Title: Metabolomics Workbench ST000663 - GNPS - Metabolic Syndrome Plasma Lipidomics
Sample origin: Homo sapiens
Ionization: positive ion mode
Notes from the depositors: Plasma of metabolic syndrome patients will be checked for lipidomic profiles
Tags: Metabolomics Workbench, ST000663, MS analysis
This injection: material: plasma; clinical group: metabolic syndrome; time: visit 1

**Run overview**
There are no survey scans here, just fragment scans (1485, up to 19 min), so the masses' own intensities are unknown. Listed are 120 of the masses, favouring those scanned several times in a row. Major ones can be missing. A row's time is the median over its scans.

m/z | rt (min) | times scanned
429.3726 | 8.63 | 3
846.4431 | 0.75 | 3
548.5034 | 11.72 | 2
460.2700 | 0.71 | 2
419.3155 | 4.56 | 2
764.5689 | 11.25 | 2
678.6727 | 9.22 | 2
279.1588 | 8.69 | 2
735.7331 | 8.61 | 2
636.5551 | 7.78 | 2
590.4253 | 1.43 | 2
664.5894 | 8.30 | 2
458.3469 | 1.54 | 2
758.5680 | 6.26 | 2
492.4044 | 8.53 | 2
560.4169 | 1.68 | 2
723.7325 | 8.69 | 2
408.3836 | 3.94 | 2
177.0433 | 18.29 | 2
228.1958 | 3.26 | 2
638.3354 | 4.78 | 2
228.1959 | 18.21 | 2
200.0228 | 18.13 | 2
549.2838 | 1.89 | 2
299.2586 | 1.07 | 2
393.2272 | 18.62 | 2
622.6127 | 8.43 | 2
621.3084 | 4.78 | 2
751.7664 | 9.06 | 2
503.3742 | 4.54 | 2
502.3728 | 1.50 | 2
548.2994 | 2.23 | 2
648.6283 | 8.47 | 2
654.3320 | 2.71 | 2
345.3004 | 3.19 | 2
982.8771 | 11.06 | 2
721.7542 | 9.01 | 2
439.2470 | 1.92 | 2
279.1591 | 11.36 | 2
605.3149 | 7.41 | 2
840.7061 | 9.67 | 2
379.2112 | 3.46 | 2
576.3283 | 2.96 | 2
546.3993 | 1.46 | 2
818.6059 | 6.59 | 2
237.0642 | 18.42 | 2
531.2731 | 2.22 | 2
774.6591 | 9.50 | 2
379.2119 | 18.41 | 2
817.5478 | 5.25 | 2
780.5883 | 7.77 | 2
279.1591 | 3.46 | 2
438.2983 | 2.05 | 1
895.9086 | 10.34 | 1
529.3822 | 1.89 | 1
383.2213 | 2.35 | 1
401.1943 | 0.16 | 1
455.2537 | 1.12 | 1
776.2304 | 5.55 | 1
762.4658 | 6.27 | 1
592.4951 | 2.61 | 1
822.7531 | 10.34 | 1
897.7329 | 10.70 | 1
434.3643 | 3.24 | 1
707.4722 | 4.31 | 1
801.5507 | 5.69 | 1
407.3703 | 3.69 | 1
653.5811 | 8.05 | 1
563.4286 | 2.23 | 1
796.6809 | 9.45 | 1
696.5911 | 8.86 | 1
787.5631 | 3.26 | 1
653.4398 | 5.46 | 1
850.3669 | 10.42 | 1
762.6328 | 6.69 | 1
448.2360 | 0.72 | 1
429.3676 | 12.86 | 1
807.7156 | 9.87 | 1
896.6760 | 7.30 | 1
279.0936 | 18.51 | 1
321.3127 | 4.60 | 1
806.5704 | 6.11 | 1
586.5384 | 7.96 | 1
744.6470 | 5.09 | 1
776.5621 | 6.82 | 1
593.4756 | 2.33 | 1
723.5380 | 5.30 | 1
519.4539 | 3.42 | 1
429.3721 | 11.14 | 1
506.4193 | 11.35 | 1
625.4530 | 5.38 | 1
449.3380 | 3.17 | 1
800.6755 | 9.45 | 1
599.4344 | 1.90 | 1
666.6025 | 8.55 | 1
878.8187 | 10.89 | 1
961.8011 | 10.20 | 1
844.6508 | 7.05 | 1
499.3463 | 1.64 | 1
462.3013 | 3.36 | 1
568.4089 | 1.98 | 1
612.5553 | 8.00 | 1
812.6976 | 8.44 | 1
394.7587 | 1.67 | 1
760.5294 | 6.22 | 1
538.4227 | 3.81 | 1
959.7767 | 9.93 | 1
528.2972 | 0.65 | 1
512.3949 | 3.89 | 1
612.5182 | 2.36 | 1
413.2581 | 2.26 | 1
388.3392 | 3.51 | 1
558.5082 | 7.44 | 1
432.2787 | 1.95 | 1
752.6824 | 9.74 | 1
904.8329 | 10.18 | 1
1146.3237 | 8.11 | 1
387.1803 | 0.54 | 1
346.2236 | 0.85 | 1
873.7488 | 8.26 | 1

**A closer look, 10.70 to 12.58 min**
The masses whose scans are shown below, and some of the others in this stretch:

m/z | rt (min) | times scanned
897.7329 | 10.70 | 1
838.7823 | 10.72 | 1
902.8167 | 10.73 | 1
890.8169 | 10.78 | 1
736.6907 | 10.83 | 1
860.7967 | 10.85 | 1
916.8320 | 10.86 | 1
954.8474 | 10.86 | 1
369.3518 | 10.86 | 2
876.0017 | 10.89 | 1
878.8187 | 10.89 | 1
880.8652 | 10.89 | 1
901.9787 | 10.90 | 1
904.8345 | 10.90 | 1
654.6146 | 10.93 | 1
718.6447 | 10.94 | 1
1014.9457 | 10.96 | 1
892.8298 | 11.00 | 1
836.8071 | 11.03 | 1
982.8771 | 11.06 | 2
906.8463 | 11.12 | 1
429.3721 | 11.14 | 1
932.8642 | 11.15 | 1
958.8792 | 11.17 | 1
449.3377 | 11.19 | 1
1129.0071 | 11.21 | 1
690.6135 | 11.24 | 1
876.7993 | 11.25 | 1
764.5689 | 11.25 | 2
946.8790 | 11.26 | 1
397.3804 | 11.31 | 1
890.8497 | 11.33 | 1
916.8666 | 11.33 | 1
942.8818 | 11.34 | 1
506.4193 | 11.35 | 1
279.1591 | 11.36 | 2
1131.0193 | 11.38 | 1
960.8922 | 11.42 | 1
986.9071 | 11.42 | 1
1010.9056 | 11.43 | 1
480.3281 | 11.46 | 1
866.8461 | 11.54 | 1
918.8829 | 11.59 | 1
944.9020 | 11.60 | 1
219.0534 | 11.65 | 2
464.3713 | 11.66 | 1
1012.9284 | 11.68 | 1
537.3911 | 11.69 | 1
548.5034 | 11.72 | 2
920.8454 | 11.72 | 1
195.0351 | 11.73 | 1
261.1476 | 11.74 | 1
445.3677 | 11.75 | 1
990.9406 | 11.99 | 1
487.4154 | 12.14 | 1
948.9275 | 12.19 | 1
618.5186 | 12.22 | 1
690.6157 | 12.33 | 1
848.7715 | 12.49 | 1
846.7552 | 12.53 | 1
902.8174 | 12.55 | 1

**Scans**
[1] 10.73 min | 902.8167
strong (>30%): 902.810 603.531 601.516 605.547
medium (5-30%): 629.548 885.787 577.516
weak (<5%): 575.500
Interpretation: Level 3: TG 54:3 | C57H104O6 | [M+NH4]+. Only the total of carbons and double bonds is known.
Peak assignments:
- 601.516: C39H69O4+
- 629.548: C41H73O4+
- 885.787: C57H105O6+ loss of NH3
- 902.810: precursor

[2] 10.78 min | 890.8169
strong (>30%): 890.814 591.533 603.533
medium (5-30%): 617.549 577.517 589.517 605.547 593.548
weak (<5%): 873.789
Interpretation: Lipid: TG 53:2 (C56H104O6, [M+NH4]+).
Peak assignments:
- 577.517: C37H69O4+
- 589.517: C38H69O4+
- 591.533: C38H71O4+
- 593.548: C38H73O4+
- 603.533: C39H71O4+
- 617.549: C40H73O4+
- 890.814: precursor

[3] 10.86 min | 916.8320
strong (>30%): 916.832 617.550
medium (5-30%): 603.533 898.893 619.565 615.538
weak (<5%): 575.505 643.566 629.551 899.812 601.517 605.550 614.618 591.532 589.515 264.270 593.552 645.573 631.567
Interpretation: Lipid: TG 55:3 (C58H106O6, [M+NH4]+). Only the total of carbons and double bonds is known.
Peak assignments:
- 264.270: C18H34N+
- 575.505: C37H67O4+
- 591.532: C38H71O4+
- 593.552: C38H73O4+
- 601.517: C39H69O4+
- 603.533: C39H71O4+
- 605.550: C39H73O4+
- 615.538: C40H71O4+
- 617.550: C40H73O4+
- 619.565: C40H75O4+
- 629.551: C41H73O4+
- 643.566: C42H75O4+
- 899.812: C58H107O6+ loss of NH3
- 916.832: precursor

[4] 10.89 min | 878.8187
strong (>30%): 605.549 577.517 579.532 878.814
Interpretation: triacylglycerol; TG 52:1; C55H104O6; [M+NH4]+.
Peak assignments:
- 577.517: C37H69O4+
- 579.532: C37H71O4+
- 605.549: C39H73O4+
- 878.814: precursor

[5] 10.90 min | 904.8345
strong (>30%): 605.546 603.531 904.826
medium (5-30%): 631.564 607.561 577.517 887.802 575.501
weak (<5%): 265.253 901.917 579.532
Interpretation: Lipid: TG 54:2 (C57H106O6, [M+NH4]+).
Peak assignments:
- 265.253: C18H33O+
- 575.501: C37H67O4+
- 577.517: C37H69O4+
- 631.564: C41H75O4+
- 887.802: C57H107O6+ loss of NH3
- 904.826: precursor

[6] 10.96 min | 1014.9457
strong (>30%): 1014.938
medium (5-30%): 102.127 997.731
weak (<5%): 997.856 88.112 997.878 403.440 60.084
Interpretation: Tentative composition C65H124NO6+. This scan alone may not settle the call.

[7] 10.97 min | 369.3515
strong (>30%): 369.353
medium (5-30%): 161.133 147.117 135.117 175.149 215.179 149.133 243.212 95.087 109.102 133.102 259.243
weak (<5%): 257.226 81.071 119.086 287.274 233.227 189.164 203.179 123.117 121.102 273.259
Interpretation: The ion is C27H45+.
Peak assignments:
- 109.102: C8H13+
- 119.086: C9H11+
- 121.102: C9H13+
- 123.117: C9H15+
- 133.102: C10H13+
- 135.117: C10H15+
- 147.117: C11H15+
- 149.133: C11H17+
- 161.133: C12H17+
- 175.149: C13H19+
- 189.164: C14H21+
- 203.179: C15H23+
- 215.179: C16H23+
- 233.227: C17H29+
- 243.212: C18H27+
- 257.226: C19H29+
- 259.243: C19H31+
- 273.259: C20H33+ loss of C7H12
- 287.274: C21H35+ loss of C6H10
- 369.353: precursor

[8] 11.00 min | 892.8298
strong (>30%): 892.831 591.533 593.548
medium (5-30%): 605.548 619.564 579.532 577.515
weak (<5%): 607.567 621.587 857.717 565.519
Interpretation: Lipid: TG 53:1 (C56H106O6, [M+NH4]+). Sum composition; the individual chains are not resolved.
Peak assignments:
- 579.532: C37H71O4+
- 591.533: C38H71O4+
- 593.548: C38H73O4+
- 605.548: C39H73O4+
- 607.567: C39H75O4+
- 619.564: C40H75O4+
- 892.831: precursor

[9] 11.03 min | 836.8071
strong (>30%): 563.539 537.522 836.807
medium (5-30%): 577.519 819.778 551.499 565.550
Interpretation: Tentative composition C53H106NO5+.
Peak assignments:
- 537.522: C35H69O3+
- 563.539: C37H71O3+
- 819.778: C53H103O5+ loss of NH3
- 836.807: precursor

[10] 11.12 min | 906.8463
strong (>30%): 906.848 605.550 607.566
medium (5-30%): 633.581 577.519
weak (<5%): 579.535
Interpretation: Level 3: TG 54:1 | C57H108O6 | [M+NH4]+.
Peak assignments:
- 577.519: C37H69O4+
- 605.550: C39H73O4+
- 607.566: C39H75O4+
- 633.581: C41H77O4+
- 906.848: precursor

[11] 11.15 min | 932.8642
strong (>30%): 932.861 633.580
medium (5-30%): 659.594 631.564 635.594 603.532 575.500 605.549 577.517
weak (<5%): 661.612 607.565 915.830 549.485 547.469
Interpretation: Lipid: TG 56:2 (C59H110O6, [M+NH4]+).
Peak assignments:
- 575.500: C37H67O4+
- 577.517: C37H69O4+
- 603.532: C39H71O4+
- 605.549: C39H73O4+
- 607.565: C39H75O4+
- 631.564: C41H75O4+
- 633.580: C41H77O4+
- 635.594: C41H79O4+
- 659.594: C43H79O4+
- 661.612: C43H81O4+
- 932.861: precursor

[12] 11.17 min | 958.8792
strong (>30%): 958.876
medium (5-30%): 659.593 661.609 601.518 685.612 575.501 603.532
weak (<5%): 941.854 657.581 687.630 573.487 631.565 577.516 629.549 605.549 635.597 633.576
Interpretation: Lipid: TG 58:3 (C61H112O6, [M+NH4]+).
Peak assignments:
- 573.487: C37H65O4+
- 575.501: C37H67O4+
- 601.518: C39H69O4+
- 603.532: C39H71O4+
- 629.549: C41H73O4+
- 631.565: C41H75O4+
- 657.581: C43H77O4+
- 685.612: C45H81O4+
- 687.630: C45H83O4+
- 941.854: C61H113O6+ loss of NH3
- 958.876: precursor

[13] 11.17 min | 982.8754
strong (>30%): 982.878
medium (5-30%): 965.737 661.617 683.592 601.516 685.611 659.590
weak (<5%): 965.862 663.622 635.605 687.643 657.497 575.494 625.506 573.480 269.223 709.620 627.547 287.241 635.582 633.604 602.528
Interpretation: Tentative composition C63H116NO6+. This scan alone may not settle the call.

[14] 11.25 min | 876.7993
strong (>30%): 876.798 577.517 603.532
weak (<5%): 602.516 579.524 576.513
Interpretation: [M+NH4]+ of TG 52:2, C55H102O6 (rule-based lipid annotation).
Peak assignments:
- 577.517: C37H69O4+
- 603.532: C39H71O4+
- 876.798: precursor

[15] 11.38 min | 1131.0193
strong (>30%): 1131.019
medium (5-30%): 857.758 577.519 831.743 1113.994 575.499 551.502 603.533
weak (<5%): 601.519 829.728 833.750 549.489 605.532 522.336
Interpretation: C71H136NO8+; most likely C71H132O8 as [M+NH4]+. No structure assigned. Class: Glycerolipids.
Peak assignments:
- 829.728: C53H97O6+
- 831.743: C53H99O6+
- 857.758: C55H101O6+
- 1113.994: C71H133O8+ loss of NH3
- 1131.019: precursor

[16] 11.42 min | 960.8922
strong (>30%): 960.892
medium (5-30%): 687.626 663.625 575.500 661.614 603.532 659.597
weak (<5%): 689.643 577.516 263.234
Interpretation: Lipid: TG 58:2 (C61H114O6, [M+NH4]+).
Peak assignments:
- 577.516: C37H69O4+
- 603.532: C39H71O4+
- 659.597: C43H79O4+
- 661.614: C43H81O4+
- 663.625: C43H83O4+
- 687.626: C45H83O4+
- 689.643: C45H85O4+
- 960.892: precursor

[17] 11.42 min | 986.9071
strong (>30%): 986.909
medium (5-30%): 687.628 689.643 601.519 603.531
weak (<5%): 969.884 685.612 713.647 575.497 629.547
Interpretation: Lipid: TG 60:3 (C63H116O6, [M+NH4]+). Sum composition; the individual chains are not resolved.
Peak assignments:
- 601.519: C39H69O4+
- 685.612: C45H81O4+
- 687.628: C45H83O4+
- 689.643: C45H85O4+
- 713.647: C47H85O4+
- 969.884: C63H117O6+ loss of NH3
- 986.909: precursor

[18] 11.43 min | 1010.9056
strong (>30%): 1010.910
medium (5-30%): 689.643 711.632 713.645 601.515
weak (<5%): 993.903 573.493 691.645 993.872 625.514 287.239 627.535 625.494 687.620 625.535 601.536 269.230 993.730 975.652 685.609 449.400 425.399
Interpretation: The ion is C65H120NO6+. Class: Glycerolipids. This scan alone may not settle the call.
Peak assignments:
- 287.239: C20H31O+
- 425.399: C27H53O3+
- 449.400: C29H53O3+
- 627.535: C41H71O4+
- 685.609: C45H81O4+
- 687.620: C44H81NO4+•
- 689.643: C45H85O4+
- 711.632: C47H83O4+
- 713.645: C47H85O4+
- 993.903: C65H119NO5+•
- 1010.910: precursor

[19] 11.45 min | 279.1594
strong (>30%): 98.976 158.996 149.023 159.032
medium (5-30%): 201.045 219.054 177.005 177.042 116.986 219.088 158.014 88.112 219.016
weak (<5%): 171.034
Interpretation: Reads as calcium adduct ion (CaC10H27N2O4+).

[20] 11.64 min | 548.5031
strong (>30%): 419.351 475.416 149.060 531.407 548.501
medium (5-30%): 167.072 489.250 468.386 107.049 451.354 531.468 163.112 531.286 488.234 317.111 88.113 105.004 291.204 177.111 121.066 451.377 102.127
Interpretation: [M+NH4]+ of C35H62O3; probably Irganox 1076, CCCCCCCCCCCCCCCCCCOC(=O)CCc1cc(C(C)(C)C)c(O)c(C(C)(C)C)c1 or a near isomer. Class: Fatty Acyls.
Ranked candidates for C35H62O3 [M+NH4]+:
- Irganox 1076, CCCCCCCCCCCCCCCCCCOC(=O)CCc1cc(C(C)(C)C)c(O)c(C(C)(C)C)c1, p=33%
- octadecyl 3-(2,3-ditert-butyl-4-hydroxyphenyl)propanoate, CCCCCCCCCCCCCCCCCCOC(=O)CCc1ccc(O)c(C(C)(C)C)c1C(C)(C)C, p=6%
- CC(C)CCCCCCCCCCCCCCCOC(=O)CCc1cc(C(C)(C)C)c(O)c(C(C)(C)C)c1, p=5%
- octadecyl 3-(2,6-ditert-butyl-4-hydroxyphenyl)propanoate, CCCCCCCCCCCCCCCCCCOC(=O)CCc1c(C(C)(C)C)cc(O)cc1C(C)(C)C, p=5%
- octadecyl 3-(2,5-ditert-butyl-4-hydroxyphenyl)propanoate, CCCCCCCCCCCCCCCCCCOC(=O)CCc1cc(C(C)(C)C)c(O)cc1C(C)(C)C, p=4%
- none of these, p=47%
Peak assignments:
- 107.049: C7H7O+
- 149.060: C9H9O2+
- 163.112: C11H15O+
- 419.351: C27H47O3+
- 475.416: C31H55O3+ loss of C4H11N
- 548.501: precursor

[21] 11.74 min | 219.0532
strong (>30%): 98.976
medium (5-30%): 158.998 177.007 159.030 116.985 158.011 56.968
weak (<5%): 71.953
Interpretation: Reads as metal adduct ion.

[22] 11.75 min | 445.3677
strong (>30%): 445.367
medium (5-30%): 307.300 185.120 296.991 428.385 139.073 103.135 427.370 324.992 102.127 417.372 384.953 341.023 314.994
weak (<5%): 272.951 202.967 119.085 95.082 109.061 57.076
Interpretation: Tentative composition C29H49O3+. This scan alone may not settle the call.

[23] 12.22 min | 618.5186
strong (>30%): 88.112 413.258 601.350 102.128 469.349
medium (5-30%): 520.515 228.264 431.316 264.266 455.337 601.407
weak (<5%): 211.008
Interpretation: Fragments with one fitting formula: 102.128 C6H16N+, 88.112 C5H14N+.

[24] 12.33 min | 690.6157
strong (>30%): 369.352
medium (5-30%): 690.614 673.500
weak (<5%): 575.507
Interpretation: cholesteryl ester; CE 20:4; C47H76O2; [M+NH4]+.
Peak assignments:
- 369.352: C27H45+
- 690.614: precursor

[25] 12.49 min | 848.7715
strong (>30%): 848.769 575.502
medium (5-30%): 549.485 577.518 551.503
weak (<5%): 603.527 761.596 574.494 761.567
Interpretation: Lipid: TG 50:2 (C53H98O6, [M+NH4]+).
Peak assignments:
- 549.485: C35H65O4+
- 551.503: C35H67O4+
- 575.502: C37H67O4+
- 577.518: C37H69O4+
- 848.769: precursor

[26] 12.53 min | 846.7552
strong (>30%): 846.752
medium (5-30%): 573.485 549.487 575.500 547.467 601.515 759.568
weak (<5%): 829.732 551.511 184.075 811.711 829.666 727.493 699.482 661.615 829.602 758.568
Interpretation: Lipid: TG 50:3 (C53H96O6, [M+NH4]+).
Peak assignments:
- 549.487: C35H65O4+
- 573.485: C37H65O4+
- 575.500: C37H67O4+
- 829.732: C53H97O6+ loss of NH3
- 846.752: precursor

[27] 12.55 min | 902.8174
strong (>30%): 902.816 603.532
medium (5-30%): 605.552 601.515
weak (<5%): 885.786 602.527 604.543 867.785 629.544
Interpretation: triacylglycerol; TG 54:3; C57H104O6; [M+NH4]+.
Peak assignments:
- 603.532: C39H71O4+
- 605.552: C39H73O4+
- 885.786: C57H105O6+ loss of NH3
- 902.816: precursor

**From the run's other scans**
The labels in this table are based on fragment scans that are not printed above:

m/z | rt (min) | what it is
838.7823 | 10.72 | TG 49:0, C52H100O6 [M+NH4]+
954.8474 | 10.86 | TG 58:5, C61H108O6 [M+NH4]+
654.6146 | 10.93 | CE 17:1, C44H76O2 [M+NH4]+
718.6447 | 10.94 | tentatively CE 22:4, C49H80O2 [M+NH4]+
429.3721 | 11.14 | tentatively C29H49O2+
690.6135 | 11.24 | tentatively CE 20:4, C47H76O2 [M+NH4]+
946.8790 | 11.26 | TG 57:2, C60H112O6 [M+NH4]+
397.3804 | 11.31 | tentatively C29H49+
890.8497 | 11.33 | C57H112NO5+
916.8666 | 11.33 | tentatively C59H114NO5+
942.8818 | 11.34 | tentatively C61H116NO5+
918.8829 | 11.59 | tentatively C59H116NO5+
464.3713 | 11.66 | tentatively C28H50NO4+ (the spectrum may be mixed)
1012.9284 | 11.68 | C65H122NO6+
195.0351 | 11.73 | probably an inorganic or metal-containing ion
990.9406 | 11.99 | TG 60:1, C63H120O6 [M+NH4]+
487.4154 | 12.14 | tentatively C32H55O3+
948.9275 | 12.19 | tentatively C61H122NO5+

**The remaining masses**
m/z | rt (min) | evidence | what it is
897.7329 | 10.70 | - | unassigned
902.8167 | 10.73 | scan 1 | TG 54:3, C57H104O6 [M+NH4]+
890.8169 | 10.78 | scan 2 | TG 53:2, C56H104O6 [M+NH4]+
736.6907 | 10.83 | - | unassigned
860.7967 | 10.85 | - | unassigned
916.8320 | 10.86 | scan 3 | TG 55:3, C58H106O6 [M+NH4]+
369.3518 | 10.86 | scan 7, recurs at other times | C27H45+ (perhaps background, or a peak's tail)
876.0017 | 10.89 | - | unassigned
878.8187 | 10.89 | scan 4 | TG 52:1, C55H104O6 [M+NH4]+
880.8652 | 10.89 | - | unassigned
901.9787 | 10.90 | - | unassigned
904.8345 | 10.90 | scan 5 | TG 54:2, C57H106O6 [M+NH4]+
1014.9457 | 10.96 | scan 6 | tentatively C65H124NO6+
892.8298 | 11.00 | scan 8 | TG 53:1, C56H106O6 [M+NH4]+
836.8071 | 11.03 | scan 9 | tentatively C53H106NO5+
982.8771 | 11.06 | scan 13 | tentatively C63H116NO6+
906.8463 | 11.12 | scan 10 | TG 54:1, C57H108O6 [M+NH4]+
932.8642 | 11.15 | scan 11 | TG 56:2, C59H110O6 [M+NH4]+
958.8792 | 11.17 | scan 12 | TG 58:3, C61H112O6 [M+NH4]+
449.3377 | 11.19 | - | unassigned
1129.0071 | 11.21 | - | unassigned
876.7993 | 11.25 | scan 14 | TG 52:2, C55H102O6 [M+NH4]+
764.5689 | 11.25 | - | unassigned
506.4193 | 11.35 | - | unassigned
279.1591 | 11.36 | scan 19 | probably a calcium adduct ion
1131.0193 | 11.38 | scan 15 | probably C71H132O8 [M+NH4]+
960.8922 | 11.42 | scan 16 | TG 58:2, C61H114O6 [M+NH4]+
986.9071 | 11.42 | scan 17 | TG 60:3, C63H116O6 [M+NH4]+
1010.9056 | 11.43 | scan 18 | probably C65H120NO6+
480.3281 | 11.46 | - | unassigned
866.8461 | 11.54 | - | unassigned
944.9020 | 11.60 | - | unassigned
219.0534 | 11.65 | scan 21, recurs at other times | probably a metal adduct ion (perhaps background, or a peak's tail)
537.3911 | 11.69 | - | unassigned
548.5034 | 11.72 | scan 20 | likely Irganox 1076 or an isomer, C35H62O3 [M+NH4]+, usually a lab contaminant
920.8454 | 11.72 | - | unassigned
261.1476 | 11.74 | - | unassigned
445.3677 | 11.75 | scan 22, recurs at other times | tentatively C29H49O3+ (perhaps background, or a peak's tail)
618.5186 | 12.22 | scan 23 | unassigned
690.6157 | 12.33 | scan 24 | CE 20:4, C47H76O2 [M+NH4]+
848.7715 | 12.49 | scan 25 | TG 50:2, C53H98O6 [M+NH4]+
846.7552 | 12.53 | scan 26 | TG 50:3, C53H96O6 [M+NH4]+
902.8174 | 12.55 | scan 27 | TG 54:3, C57H104O6 [M+NH4]+